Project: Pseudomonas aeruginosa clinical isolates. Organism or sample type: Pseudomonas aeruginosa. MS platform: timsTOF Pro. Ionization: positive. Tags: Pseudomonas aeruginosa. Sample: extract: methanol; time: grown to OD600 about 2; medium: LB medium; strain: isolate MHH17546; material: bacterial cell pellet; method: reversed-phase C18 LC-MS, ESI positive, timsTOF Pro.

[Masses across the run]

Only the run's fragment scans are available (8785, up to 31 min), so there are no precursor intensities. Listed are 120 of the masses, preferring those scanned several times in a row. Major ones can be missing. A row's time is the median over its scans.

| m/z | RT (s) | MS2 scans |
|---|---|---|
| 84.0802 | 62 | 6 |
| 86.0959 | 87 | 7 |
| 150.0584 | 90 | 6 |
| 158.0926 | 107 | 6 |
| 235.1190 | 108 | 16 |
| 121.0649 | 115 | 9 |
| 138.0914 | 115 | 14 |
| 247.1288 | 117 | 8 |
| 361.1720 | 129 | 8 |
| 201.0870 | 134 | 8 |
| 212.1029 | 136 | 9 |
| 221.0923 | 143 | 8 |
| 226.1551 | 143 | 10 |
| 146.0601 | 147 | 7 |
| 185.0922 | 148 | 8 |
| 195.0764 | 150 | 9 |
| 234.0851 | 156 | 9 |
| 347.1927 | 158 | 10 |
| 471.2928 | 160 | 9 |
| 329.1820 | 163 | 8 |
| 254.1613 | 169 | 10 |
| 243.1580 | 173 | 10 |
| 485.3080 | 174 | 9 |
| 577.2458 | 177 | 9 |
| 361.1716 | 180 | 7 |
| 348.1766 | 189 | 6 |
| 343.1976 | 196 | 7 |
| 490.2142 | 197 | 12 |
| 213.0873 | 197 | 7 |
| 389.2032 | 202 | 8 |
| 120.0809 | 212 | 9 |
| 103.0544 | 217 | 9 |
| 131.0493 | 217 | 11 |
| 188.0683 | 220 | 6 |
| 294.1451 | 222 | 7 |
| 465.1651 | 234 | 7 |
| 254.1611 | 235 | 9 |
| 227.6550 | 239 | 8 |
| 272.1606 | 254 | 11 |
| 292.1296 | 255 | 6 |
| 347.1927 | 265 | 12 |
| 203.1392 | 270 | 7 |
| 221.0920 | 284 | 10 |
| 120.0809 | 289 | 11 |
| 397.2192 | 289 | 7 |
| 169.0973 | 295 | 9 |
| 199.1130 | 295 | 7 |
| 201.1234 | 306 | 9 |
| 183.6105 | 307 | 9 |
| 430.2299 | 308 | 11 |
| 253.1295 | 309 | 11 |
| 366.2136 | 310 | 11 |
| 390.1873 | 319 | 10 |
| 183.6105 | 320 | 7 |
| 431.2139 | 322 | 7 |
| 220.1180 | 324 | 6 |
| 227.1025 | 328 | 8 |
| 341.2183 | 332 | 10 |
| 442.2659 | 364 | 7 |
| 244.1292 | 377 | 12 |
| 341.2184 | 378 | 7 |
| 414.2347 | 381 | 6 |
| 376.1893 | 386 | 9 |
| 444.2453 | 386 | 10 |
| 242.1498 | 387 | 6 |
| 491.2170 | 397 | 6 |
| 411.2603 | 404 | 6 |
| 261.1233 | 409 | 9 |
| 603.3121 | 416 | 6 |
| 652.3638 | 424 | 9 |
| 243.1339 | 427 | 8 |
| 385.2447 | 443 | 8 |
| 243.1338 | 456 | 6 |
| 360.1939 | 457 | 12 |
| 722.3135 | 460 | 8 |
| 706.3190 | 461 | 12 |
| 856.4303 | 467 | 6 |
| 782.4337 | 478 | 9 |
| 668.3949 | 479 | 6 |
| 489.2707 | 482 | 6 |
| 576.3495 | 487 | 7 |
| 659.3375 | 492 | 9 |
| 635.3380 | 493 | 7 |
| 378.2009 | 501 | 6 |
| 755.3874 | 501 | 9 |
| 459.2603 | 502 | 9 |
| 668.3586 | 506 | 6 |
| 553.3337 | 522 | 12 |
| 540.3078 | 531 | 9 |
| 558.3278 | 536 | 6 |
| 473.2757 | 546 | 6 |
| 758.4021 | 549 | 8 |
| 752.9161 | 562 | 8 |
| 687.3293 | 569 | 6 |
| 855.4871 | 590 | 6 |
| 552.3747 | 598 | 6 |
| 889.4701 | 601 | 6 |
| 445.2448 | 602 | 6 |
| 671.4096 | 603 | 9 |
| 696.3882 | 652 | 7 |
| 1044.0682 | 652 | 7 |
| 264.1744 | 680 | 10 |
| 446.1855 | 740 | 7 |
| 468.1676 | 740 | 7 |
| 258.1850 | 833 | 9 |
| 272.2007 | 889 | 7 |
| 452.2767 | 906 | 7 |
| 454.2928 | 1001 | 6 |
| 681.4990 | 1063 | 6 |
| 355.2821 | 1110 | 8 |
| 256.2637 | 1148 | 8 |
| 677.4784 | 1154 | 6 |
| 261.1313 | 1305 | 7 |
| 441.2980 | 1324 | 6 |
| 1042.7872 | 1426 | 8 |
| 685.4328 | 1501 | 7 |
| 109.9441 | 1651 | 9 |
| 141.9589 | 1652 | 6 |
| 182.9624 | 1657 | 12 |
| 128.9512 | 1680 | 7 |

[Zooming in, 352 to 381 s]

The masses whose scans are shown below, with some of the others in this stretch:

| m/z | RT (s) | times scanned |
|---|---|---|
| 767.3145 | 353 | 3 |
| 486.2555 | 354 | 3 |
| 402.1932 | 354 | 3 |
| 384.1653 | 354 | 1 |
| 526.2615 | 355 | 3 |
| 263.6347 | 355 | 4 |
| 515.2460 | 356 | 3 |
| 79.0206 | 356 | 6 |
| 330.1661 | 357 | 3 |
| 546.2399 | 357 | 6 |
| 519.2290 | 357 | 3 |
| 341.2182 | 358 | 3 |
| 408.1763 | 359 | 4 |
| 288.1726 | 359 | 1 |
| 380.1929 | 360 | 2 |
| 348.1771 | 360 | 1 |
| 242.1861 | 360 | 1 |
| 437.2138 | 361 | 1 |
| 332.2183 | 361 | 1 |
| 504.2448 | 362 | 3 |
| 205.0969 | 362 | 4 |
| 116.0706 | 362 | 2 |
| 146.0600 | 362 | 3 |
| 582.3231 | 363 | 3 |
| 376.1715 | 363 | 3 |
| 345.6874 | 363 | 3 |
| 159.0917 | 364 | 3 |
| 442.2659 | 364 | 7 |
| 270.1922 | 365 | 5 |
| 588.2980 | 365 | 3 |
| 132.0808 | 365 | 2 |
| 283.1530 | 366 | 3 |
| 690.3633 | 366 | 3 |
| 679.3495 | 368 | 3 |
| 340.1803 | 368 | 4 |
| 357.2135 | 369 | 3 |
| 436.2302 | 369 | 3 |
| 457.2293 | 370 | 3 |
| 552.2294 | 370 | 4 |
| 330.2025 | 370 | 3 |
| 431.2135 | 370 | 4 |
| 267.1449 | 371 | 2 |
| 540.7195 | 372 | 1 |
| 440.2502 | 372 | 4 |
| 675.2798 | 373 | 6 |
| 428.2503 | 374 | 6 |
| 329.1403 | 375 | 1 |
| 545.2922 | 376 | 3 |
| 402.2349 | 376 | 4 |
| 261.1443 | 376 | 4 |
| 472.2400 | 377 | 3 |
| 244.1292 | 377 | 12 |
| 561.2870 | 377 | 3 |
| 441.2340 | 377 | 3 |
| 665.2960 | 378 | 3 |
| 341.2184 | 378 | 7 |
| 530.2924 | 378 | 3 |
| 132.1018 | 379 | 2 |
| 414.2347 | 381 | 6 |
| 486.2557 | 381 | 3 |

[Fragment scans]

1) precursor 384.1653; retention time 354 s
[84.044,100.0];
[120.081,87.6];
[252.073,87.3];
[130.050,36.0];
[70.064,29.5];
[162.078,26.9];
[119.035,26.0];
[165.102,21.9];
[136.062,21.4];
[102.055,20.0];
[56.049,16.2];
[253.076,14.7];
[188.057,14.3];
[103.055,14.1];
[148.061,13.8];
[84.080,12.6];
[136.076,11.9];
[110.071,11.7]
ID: Low-mass fragments fit 162.078 C7H8N5+, 136.076 C8H10NO+, 136.062 C5H6N5+, 130.050 C5H8NO3+, 120.081 C8H10N+, 119.035 C5H3N4+, 110.071 C5H8N3+, 103.055 C8H7+, 102.055 C4H8NO2+, 84.080 C5H10N+, 56.049 C3H6N+. Commonly read as 136.062 (protonated adenine), 120.081 (phenylalanine immonium), though other structures fit. No formula scored well. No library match.

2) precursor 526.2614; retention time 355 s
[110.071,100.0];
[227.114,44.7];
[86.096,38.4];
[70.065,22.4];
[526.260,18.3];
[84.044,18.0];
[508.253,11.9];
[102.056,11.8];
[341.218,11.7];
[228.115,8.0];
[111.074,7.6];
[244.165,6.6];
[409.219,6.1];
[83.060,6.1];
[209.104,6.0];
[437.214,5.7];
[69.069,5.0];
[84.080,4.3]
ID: Ion C22H36N7O8+, likely [M+H]+ of C22H35N7O8; structure open. (p = 0.96). Likely class: Polypeptides.
Peak formulas, by exact mass:
- 526.260 C22H36N7O8+ precursor
- 508.253 C22H34N7O7+ (loss of H2O)
- 437.214 C19H29N6O6+ (loss of C3H7NO2)
- 409.219 C18H29N6O5+
- 227.114 C9H15N4O3+
- 209.104 C9H13N4O2+
- 110.071 C5H8N3+
- 102.056 C4H8NO2+
- 86.096 C5H12N+
- 84.080 C5H10N+
- 84.044 C4H6NO+
- 83.060 C4H7N2+
- 70.065 C4H8N+
- 69.069 C5H9+
Ranked candidates for C22H35N7O8 [M+H]+:
- CCC(C)C(NC(=O)CNC(=O)C(N)CCC(=O)O)C(=O)NC(Cc1cnc[nH]1)C(=O)NC(C)C(=O)O (in silico) 14%
- CC(C)CC(NC(=O)CNC(=O)C(N)CCC(=O)O)C(=O)NC(Cc1cnc[nH]1)C(=O)NC(C)C(=O)O 8%
- none of these 78%

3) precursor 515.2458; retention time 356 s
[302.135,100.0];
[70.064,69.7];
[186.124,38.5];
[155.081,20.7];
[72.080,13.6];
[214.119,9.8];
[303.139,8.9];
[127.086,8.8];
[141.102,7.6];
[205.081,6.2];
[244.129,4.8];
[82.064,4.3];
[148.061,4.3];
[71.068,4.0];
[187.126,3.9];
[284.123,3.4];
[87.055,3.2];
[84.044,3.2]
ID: Ion C21H35N6O9+, likely [M+H]+ of C21H34N6O9; structure open. (p = 0.97). Likely class: Carboxylic acids and derivatives.
Peak formulas, by exact mass:
- 302.135 C12H20N3O6+
- 244.129 C10H18N3O4+
- 214.119 C9H16N3O3+
- 205.081 C7H13N2O5+
- 186.124 C8H16N3O2+
- 155.081 C7H11N2O2+
- 141.102 C7H13N2O+
- 127.086 C6H11N2O+
- 82.064 C5H8N+
- 72.080 C4H10N+
- 70.064 C4H8N+
Ranked candidates for C21H34N6O9 [M+H]+:
- CC(C)C(NC(=O)C(N)CC(N)=O)C(=O)N1CCCC1C(=O)NCC(=O)NC(CCC(=O)O)C(=O)O (in silico) 21%
- none of these 79%

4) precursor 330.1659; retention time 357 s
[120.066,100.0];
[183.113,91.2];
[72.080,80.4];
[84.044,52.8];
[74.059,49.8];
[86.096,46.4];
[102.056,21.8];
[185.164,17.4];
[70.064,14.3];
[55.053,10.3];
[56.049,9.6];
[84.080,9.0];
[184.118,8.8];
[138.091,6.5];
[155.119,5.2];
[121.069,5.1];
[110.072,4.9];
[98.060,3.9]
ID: Ion formula C14H24N3O6+; adduct and structure open. (p = 1.00).
Peak formulas, by exact mass:
- 185.164 C10H21N2O+
- 183.113 C9H15N2O2+
- 138.091 C8H12NO+
- 120.066 C4H10NO3+
- 110.072 C5H8N3+
- 102.056 C4H8NO2+
- 86.096 C5H12N+
- 84.080 C5H10N+
- 84.044 C4H6NO+
- 74.059 C3H8NO+
- 72.080 C4H10N+
- 70.064 C4H8N+
- 56.049 C3H6N+

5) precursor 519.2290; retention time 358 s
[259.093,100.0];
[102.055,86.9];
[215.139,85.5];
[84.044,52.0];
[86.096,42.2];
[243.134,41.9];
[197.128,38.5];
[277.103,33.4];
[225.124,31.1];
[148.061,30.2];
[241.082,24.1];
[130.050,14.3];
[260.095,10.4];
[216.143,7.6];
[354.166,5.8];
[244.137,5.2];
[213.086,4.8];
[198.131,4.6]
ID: Ion C21H35N4O11+, likely [M+H]+ of C21H34N4O11; structure open. (p = 1.00). Likely class: Polypeptides.
Peak formulas, by exact mass:
- 354.166 C16H24N3O6+
- 277.103 C10H17N2O7+
- 259.093 C10H15N2O6+
- 243.134 C11H19N2O4+
- 241.082 C10H13N2O5+
- 225.124 C11H17N2O3+
- 215.139 C10H19N2O3+
- 213.086 C9H13N2O4+
- 197.128 C10H17N2O2+
- 148.061 C5H10NO4+
- 130.050 C5H8NO3+
- 102.055 C4H8NO2+
- 86.096 C5H12N+
- 84.044 C4H6NO+
Ranked candidates for C21H34N4O11 [M+H]+:
- CC(C)CC(NC(=O)C(N)CCC(=O)O)C(=O)NC(CCC(=O)O)C(=O)NC(CCC(=O)O)C(=O)O (in silico) 15%
- none of these 85%

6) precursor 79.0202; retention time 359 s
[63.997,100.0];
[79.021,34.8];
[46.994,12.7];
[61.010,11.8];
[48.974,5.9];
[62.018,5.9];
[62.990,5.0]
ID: Ion formula C2H7OS+; adduct and structure open. (p = 0.91).
Peak formulas, by exact mass:
- 79.021 C2H7OS+ precursor
- 62.990 CH3OS+ (loss of CH4)
- 61.010 C2H5S+ (loss of H2O)
- 48.974 HOS+ (loss of C2H6)
- 46.994 CH3S+ (loss of CH4O)
Ranked candidates for C2H6OS [M+H]+:
- Dimethyl sulfoxide, C[S+](C)[O-] 9%
- 2-Mercaptoethanol, OCCS 7%
- methylsulfanyloxymethane, COSC 4%
- C=S(C)O 4%
- 1-sulfanylethanol, CC(O)S 4%
- none of these 72%

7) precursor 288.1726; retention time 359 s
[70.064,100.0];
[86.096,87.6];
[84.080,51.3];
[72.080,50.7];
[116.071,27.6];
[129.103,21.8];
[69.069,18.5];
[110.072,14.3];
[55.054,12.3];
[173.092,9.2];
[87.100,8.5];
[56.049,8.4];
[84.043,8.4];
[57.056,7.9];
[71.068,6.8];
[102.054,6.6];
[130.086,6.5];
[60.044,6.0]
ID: Low-mass fragments fit 130.086 C6H12NO2+, 129.103 C6H13N2O+, 110.072 C5H8N3+, 86.096 C5H12N+, 72.080 C4H10N+, 60.044 C2H6NO+, 56.049 C3H6N+, 55.054 C4H7+. Commonly read as 86.096 (leucine or isoleucine immonium), though other structures fit. No formula scored well. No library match.

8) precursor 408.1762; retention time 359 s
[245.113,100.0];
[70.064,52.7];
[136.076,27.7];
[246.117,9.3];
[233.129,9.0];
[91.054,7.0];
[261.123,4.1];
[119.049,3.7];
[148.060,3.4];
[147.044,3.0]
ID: [M+H]+ of C19H25N3O7; probably Tyr-Pro-Glu, NC(Cc1ccc(O)cc1)C(=O)N1CCCC1C(=O)NC(CCC(=O)O)C(=O)O or a near isomer. (p = 0.77). Likely class: Polypeptides.
Peak formulas, by exact mass:
- 261.123 C14H17N2O3+
- 245.113 C10H17N2O5+
- 233.129 C13H17N2O2+
- 136.076 C8H10NO+
- 91.054 C7H7+
- 70.064 C4H8N+

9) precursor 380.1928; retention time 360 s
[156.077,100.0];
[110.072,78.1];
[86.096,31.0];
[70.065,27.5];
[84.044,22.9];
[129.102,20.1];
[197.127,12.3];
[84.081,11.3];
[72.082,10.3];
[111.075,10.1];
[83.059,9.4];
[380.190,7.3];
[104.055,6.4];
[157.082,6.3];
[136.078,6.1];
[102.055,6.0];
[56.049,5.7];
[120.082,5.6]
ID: Ion formula probably C17H26N5O5+. (p = 0.74).
Peak formulas, by exact mass:
- 380.190 C17H26N5O5+ precursor
- 197.127 C8H15N5O+•
- 156.077 C6H10N3O2+
- 129.102 C6H13N2O+
- 110.072 C5H8N3+
- 102.055 C4H8NO2+
- 86.096 C5H12N+
- 84.081 C5H10N+
- 84.044 C4H6NO+
- 83.059 C4H7N2+
- 72.082 C4H10N+
- 70.065 C4H8N+
- 56.049 C3H6N+

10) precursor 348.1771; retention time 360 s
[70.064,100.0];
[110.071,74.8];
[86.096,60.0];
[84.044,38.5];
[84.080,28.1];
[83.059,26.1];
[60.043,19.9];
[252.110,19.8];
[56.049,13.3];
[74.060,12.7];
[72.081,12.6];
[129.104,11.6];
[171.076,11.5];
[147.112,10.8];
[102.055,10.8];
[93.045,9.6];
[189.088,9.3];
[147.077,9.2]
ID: Low-mass fragments fit 171.076 C7H11N2O3+, 147.077 C5H11N2O3+, 110.071 C5H8N3+, 102.055 C4H8NO2+, 93.045 C5H5N2+, 86.096 C5H12N+, 84.044 C4H6NO+, 74.060 C3H8NO+, 72.081 C4H10N+, 56.049 C3H6N+. Commonly read as 110.071 (histidine immonium), 86.096 (leucine or isoleucine immonium), 84.044 (glutamate or glutamine fragment), though other structures fit. No formula scored well. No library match.

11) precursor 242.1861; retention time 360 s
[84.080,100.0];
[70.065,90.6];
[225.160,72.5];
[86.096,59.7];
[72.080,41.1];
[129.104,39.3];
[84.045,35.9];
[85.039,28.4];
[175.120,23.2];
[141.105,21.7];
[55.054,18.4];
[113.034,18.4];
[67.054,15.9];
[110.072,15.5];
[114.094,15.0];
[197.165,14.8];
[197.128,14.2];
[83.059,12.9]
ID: Ion formula probably C12H24N3O2+. (p = 0.89).
Peak formulas, by exact mass:
- 225.160 C12H21N2O2+ (loss of NH3)
- 197.165 C11H21N2O+ (loss of CH3NO)
- 197.128 C10H17N2O2+ (loss of C2H7N)
- 113.034 C4H5N2O2+
- 110.072 C5H8N3+
- 86.096 C5H12N+
- 85.039 C3H5N2O+
- 84.080 C5H10N+
- 84.045 C4H6NO+
- 72.080 C4H10N+
- 70.065 C4H8N+
- 67.054 C5H7+
- 55.054 C4H7+

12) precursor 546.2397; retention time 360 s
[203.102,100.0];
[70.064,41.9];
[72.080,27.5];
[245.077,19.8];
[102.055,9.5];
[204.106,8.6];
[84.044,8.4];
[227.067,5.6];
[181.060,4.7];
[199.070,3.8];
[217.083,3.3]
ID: Ion formula C22H36N5O11+; adduct and structure open. (p = 1.00). Likely class: Polypeptides.
Peak formulas, by exact mass:
- 245.077 C9H13N2O6+
- 227.067 C9H11N2O5+
- 203.102 C8H15N2O4+
- 181.060 C8H9N2O3+
- 102.055 C4H8NO2+
- 84.044 C4H6NO+
- 72.080 C4H10N+
- 70.064 C4H8N+

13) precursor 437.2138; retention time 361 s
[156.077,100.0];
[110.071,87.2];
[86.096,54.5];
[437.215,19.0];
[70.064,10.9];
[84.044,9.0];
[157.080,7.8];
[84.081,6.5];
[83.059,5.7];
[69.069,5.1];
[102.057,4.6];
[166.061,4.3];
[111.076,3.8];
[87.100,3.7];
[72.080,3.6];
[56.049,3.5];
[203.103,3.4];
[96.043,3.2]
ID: Ion formula C19H29N6O6+; adduct and structure open. (p = 0.96). Likely class: Polypeptides.
Peak formulas, by exact mass:
- 437.215 C19H29N6O6+ precursor
- 166.061 C7H8N3O2+
- 156.077 C6H10N3O2+
- 110.071 C5H8N3+
- 86.096 C5H12N+
- 84.081 C5H10N+
- 84.044 C4H6NO+

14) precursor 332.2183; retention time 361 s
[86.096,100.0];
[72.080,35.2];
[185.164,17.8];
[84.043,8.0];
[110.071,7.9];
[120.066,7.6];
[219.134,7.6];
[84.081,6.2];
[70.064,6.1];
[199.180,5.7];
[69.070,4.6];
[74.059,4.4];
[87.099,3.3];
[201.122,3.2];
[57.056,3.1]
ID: Ion C15H30N3O5+, likely [M+H]+ of C15H29N3O5; structure open. (p = 0.95).
Peak formulas, by exact mass:
- 219.134 C9H19N2O4+
- 199.180 C11H23N2O+
- 185.164 C10H21N2O+
- 120.066 C4H10NO3+
- 110.071 C5H8N3+
- 86.096 C5H12N+
- 84.081 C5H10N+
- 74.059 C3H8NO+
- 72.080 C4H10N+
- 70.064 C4H8N+
- 69.070 C5H9+
Ranked candidates for C15H29N3O5 [M+H]+:
- Leu-Val-Thr, CC(C)CC(N)C(=O)NC(C(=O)NC(C(=O)O)C(C)O)C(C)C 8%
- Ile-Val-Thr, CCC(C)C(N)C(=O)NC(C(=O)NC(C(=O)O)C(C)O)C(C)C 3%
- none of these 89%

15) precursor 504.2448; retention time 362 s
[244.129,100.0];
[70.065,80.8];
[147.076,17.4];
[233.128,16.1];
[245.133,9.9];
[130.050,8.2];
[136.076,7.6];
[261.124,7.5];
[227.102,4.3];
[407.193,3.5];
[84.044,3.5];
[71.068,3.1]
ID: Ion C24H34N5O7+, likely [M+H]+ of C24H33N5O7; structure open. (p = 0.99). Likely class: Polypeptides.
Peak formulas, by exact mass:
- 261.124 C14H17N2O3+
- 244.129 C10H18N3O4+
- 233.128 C13H17N2O2+
- 227.102 C10H15N2O4+
- 147.076 C5H11N2O3+
- 136.076 C8H10NO+
- 130.050 C5H8NO3+
- 70.065 C4H8N+
Ranked candidates for C24H33N5O7 [M+H]+:
- NC(=O)CCC(NC(=O)C1CCCN1C(=O)C(Cc1ccc(O)cc1)NC(=O)C1CCCN1)C(=O)O (in silico) 23%
- none of these 77%

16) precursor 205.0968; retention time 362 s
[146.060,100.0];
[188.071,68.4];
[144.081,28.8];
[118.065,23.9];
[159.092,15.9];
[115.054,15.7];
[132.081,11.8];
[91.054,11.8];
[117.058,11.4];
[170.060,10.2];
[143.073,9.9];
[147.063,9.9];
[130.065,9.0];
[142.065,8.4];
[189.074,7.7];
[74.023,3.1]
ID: Level 2: Tryptophan | C11H12N2O2 | [M+H]+ | NC(Cc1c[nH]c2ccccc12)C(=O)O. Belongs to Organoheterocyclic compounds / Indoles and derivatives.
Peak formulas, by exact mass:
- 188.071 C11H10NO2+ (loss of NH3)
- 170.060 C11H8NO+ (loss of H2O + NH3)
- 159.092 C10H11N2+ tryptophan immonium
- 146.060 C9H8NO+ (loss of C2H5NO)
- 144.081 C10H10N+ (loss of CH3NO2)
- 142.065 C10H8N+ (loss of CH5NO2)
- 132.081 C9H10N+ (piece *Cc1c[nH]c2ccccc12)
- 130.065 C9H8N+ indolylmethyl (quinolinium)
- 118.065 C8H8N+ (piece *c1c[nH]c2ccccc12)
- 117.058 C8H7N+•
- 115.054 C9H7+ (loss of C2H6N2O2)
- 91.054 C7H7+

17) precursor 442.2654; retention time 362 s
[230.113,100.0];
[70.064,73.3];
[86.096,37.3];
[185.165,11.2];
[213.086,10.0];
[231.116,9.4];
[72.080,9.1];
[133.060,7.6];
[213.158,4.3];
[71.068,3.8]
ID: Ion C20H36N5O6+, likely [M+H]+ of C20H35N5O6; structure open. (p = 0.99).
Peak formulas, by exact mass:
- 230.113 C9H16N3O4+
- 213.086 C9H13N2O4+
- 185.165 C10H21N2O+
- 133.060 C4H9N2O3+
- 86.096 C5H12N+
- 70.064 C4H8N+
Ranked candidates for C20H35N5O6 [M+H]+:
- CC(C)CC(N)C(=O)NC(C(=O)N1CCCC1C(=O)NC(CC(N)=O)C(=O)O)C(C)C (in silico) 7%
- CCC(C)C(N)C(=O)NC(C(=O)N1CCCC1C(=O)NC(CC(N)=O)C(=O)O)C(C)C (in silico) 4%
- none of these 89%

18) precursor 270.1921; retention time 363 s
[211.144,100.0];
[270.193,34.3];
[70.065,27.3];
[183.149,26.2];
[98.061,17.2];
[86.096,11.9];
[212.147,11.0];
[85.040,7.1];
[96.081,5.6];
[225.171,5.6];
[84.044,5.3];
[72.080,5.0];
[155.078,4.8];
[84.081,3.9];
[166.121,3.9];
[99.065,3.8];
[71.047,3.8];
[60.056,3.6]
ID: Ion C12H24N5O2+, likely [M+H]+ of C12H23N5O2; structure open. (p = 0.96). Likely class: Carboxylic acids and derivatives.
Peak formulas, by exact mass:
- 270.193 C12H24N5O2+ precursor
- 225.171 C11H21N4O+ (loss of CH3NO)
- 211.144 C11H19N2O2+ (loss of CH5N3)
- 183.149 C10H19N2O+ (loss of C2H5N3O)
- 98.061 C5H8NO+
- 96.081 C6H10N+
- 86.096 C5H12N+
- 85.040 C3H5N2O+
- 84.044 C4H6NO+
- 72.080 C4H10N+
- 70.065 C4H8N+
Ranked candidates for C12H23N5O2 [M+H]+:
- cyclo(L-Leu-Arg), CC(C)CC1NC(=O)C(CCCNC(=N)N)NC1=O 44%
- CCC(C)C1NC(=O)C(CCCNC(=N)N)NC1=O (in silico) 7%
- none of these 49%

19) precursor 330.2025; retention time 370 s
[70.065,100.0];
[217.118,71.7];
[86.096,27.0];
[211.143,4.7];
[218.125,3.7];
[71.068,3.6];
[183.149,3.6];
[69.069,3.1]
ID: Tentatively Ile-Pro-Thr, CCC(C)C(N)C(=O)N1CCCC1C(=O)NC(C(=O)O)C(C)O or a related isomer (C15H27N3O5, [M+H]+). (p = 0.61). Likely class: Carboxylic acids and derivatives.
Peak formulas, by exact mass:
- 217.118 C9H17N2O4+
- 211.143 C11H19N2O2+
- 86.096 C5H12N+
- 70.065 C4H8N+

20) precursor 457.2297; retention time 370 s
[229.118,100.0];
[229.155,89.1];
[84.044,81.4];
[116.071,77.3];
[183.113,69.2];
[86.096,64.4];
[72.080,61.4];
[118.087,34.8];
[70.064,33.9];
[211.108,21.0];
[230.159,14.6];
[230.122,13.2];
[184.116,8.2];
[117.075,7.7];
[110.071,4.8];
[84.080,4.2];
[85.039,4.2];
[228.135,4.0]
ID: Ion formula probably C20H33N4O8+. (p = 0.58).
Peak formulas, by exact mass:
- 229.155 C11H21N2O3+
- 229.118 C10H17N2O4+
- 228.135 C10H18N3O3+
- 211.108 C10H15N2O3+
- 183.113 C9H15N2O2+
- 118.087 C5H12NO2+
- 116.071 C5H10NO2+
- 110.071 C5H8N3+
- 86.096 C5H12N+
- 85.039 C3H5N2O+
- 84.080 C5H10N+
- 84.044 C4H6NO+
- 72.080 C4H10N+
- 70.064 C4H8N+

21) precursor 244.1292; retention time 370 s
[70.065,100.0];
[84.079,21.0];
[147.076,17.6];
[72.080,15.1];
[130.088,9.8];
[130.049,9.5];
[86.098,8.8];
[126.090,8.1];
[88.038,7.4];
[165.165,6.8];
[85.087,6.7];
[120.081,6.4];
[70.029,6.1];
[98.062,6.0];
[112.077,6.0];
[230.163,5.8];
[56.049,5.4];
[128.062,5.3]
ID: Ion C10H18N3O4+, likely [M+H]+ of C10H17N3O4; structure open. (p = 0.78). Likely class: Carboxylic acids and derivatives.
Peak formulas, by exact mass:
- 147.076 C5H11N2O3+ (loss of C5H7NO)
- 130.049 C5H8NO3+
- 120.081 C8H10N+
- 88.038 C3H6NO2+
- 72.080 C4H10N+
- 70.065 C4H8N+
- 70.029 C3H4NO+
- 56.049 C3H6N+
Ranked candidates for C10H17N3O4 [M+H]+:
- Pro-Gly-Ala, CC(NC(=O)CNC(=O)C1CCCN1)C(=O)O 10%
- Pro-Gln, NC(=O)CCC(NC(=O)C1CCCN1)C(=O)O 9%
- COC(=O)C(CC(N)=O)NC(=O)C1CCCN1 (in silico) 4%
- none of these 77%

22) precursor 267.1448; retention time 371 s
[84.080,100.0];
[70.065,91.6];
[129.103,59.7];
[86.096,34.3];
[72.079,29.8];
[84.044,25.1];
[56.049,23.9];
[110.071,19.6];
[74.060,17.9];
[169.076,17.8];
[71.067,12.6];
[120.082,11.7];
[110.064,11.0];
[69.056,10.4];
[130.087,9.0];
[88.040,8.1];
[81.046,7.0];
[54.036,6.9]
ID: Low-mass fragments fit 130.087 C6H12NO2+, 129.103 C6H13N2O+, 110.071 C5H8N3+, 74.060 C3H8NO+, 70.065 C4H8N+. Commonly read as 110.071 (histidine immonium), 70.065 (proline immonium), though other structures fit. No formula scored well. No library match.

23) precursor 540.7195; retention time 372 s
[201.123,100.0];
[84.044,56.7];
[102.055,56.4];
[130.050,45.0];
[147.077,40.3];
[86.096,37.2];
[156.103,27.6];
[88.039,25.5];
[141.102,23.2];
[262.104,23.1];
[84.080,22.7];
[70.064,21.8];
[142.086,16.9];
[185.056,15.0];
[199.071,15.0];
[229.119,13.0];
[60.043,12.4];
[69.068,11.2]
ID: Low-mass fragments fit 130.050 C5H8NO3+, 102.055 C4H8NO2+, 88.039 C3H6NO2+, 86.096 C5H12N+. Commonly read as 86.096 (leucine or isoleucine immonium), though other structures fit. No formula scored well. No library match.

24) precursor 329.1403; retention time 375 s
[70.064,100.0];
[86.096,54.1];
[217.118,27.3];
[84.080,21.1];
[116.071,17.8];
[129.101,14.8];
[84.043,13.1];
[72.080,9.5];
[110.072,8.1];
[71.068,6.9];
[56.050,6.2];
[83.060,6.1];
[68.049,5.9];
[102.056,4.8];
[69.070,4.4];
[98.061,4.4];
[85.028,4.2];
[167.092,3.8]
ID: Low-mass fragments fit 116.071 C5H10NO2+, 110.072 C5H8N3+, 86.096 C5H12N+, 84.080 C5H10N+, 72.080 C4H10N+, 68.049 C4H6N+, 56.050 C3H6N+. Commonly read as 86.096 (leucine or isoleucine immonium), 84.080 (lysine or pipecolate immonium), though other structures fit. No formula scored well. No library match.

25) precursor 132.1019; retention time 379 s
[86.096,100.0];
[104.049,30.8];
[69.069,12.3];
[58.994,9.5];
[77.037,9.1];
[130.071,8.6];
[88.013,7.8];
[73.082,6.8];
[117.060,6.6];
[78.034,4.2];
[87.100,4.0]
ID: Ion C6H14NO2+, likely [M+H]+ of C6H13NO2; structure open. (p = 0.91). Likely class: Carboxylic acids and derivatives. This scan alone may not settle the call.
Peak formulas, by exact mass:
- 86.096 C5H12N+ (loss of CH2O2)
- 69.069 C5H9+ (loss of CH5NO2)

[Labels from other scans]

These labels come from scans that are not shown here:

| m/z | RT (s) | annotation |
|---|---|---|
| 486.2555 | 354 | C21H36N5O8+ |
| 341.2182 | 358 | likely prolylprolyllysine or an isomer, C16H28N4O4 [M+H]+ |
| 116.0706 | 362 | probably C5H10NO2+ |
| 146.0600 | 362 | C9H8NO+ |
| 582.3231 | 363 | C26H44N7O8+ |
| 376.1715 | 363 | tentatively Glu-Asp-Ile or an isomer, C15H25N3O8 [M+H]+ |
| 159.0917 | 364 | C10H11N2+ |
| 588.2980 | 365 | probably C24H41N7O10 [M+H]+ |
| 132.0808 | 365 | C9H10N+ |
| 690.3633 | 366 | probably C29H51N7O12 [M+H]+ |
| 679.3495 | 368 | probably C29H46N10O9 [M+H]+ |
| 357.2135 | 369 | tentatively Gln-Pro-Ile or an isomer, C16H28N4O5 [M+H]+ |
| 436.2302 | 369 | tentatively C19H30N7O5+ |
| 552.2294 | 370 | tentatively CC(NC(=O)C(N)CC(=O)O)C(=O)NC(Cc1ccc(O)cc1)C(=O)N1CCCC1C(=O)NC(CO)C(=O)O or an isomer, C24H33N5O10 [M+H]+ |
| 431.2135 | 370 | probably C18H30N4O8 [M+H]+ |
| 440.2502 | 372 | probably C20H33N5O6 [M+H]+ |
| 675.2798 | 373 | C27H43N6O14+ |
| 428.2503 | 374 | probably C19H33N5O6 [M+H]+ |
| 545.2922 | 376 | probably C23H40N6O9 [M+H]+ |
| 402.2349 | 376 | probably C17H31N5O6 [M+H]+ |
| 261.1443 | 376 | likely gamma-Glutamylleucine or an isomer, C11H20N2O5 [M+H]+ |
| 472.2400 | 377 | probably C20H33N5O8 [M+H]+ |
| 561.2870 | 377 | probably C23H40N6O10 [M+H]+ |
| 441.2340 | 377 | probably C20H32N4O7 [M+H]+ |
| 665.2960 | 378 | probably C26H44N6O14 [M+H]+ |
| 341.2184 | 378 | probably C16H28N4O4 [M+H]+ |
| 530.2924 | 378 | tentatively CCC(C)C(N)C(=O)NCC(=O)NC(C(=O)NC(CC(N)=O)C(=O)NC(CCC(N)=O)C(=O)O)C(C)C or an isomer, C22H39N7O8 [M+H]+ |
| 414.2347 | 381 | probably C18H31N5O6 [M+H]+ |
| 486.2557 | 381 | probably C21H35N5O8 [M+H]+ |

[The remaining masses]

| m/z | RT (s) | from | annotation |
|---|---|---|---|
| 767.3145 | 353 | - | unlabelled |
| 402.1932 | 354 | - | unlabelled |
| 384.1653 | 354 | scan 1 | unlabelled |
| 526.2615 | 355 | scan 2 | probably C22H35N7O8 [M+H]+ |
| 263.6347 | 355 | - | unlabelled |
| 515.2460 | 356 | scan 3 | probably C21H34N6O9 [M+H]+ |
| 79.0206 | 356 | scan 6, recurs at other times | C2H7OS+ (perhaps background, or a peak's tail) |
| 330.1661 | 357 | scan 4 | C14H24N3O6+ |
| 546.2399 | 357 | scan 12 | C22H36N5O11+ |
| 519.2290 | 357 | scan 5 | probably C21H34N4O11 [M+H]+ |
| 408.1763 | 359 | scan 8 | likely Tyr-Pro-Glu or an isomer, C19H25N3O7 [M+H]+ |
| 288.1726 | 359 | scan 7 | unlabelled |
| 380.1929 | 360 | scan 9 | tentatively C17H26N5O5+ |
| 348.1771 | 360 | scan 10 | unlabelled |
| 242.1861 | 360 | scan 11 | tentatively C12H24N3O2+ |
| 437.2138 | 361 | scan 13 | C19H29N6O6+ |
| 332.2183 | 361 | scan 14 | probably C15H29N3O5 [M+H]+ |
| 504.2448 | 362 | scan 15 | probably C24H33N5O7 [M+H]+ |
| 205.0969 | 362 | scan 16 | putatively Tryptophan, C11H12N2O2 [M+H]+ |
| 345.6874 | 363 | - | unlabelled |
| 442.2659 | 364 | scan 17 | probably C20H35N5O6 [M+H]+ |
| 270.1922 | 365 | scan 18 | probably C12H23N5O2 [M+H]+ |
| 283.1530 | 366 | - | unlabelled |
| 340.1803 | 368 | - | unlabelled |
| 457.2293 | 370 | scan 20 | tentatively C20H33N4O8+ |
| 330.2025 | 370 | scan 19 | tentatively Ile-Pro-Thr or an isomer, C15H27N3O5 [M+H]+ |
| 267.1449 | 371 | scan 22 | unlabelled |
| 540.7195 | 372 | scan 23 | unlabelled |
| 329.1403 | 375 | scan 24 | unlabelled |
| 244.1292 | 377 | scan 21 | probably C10H17N3O4 [M+H]+ |
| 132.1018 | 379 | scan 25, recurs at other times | probably C6H13NO2 [M+H]+ (perhaps background, or a peak's tail) |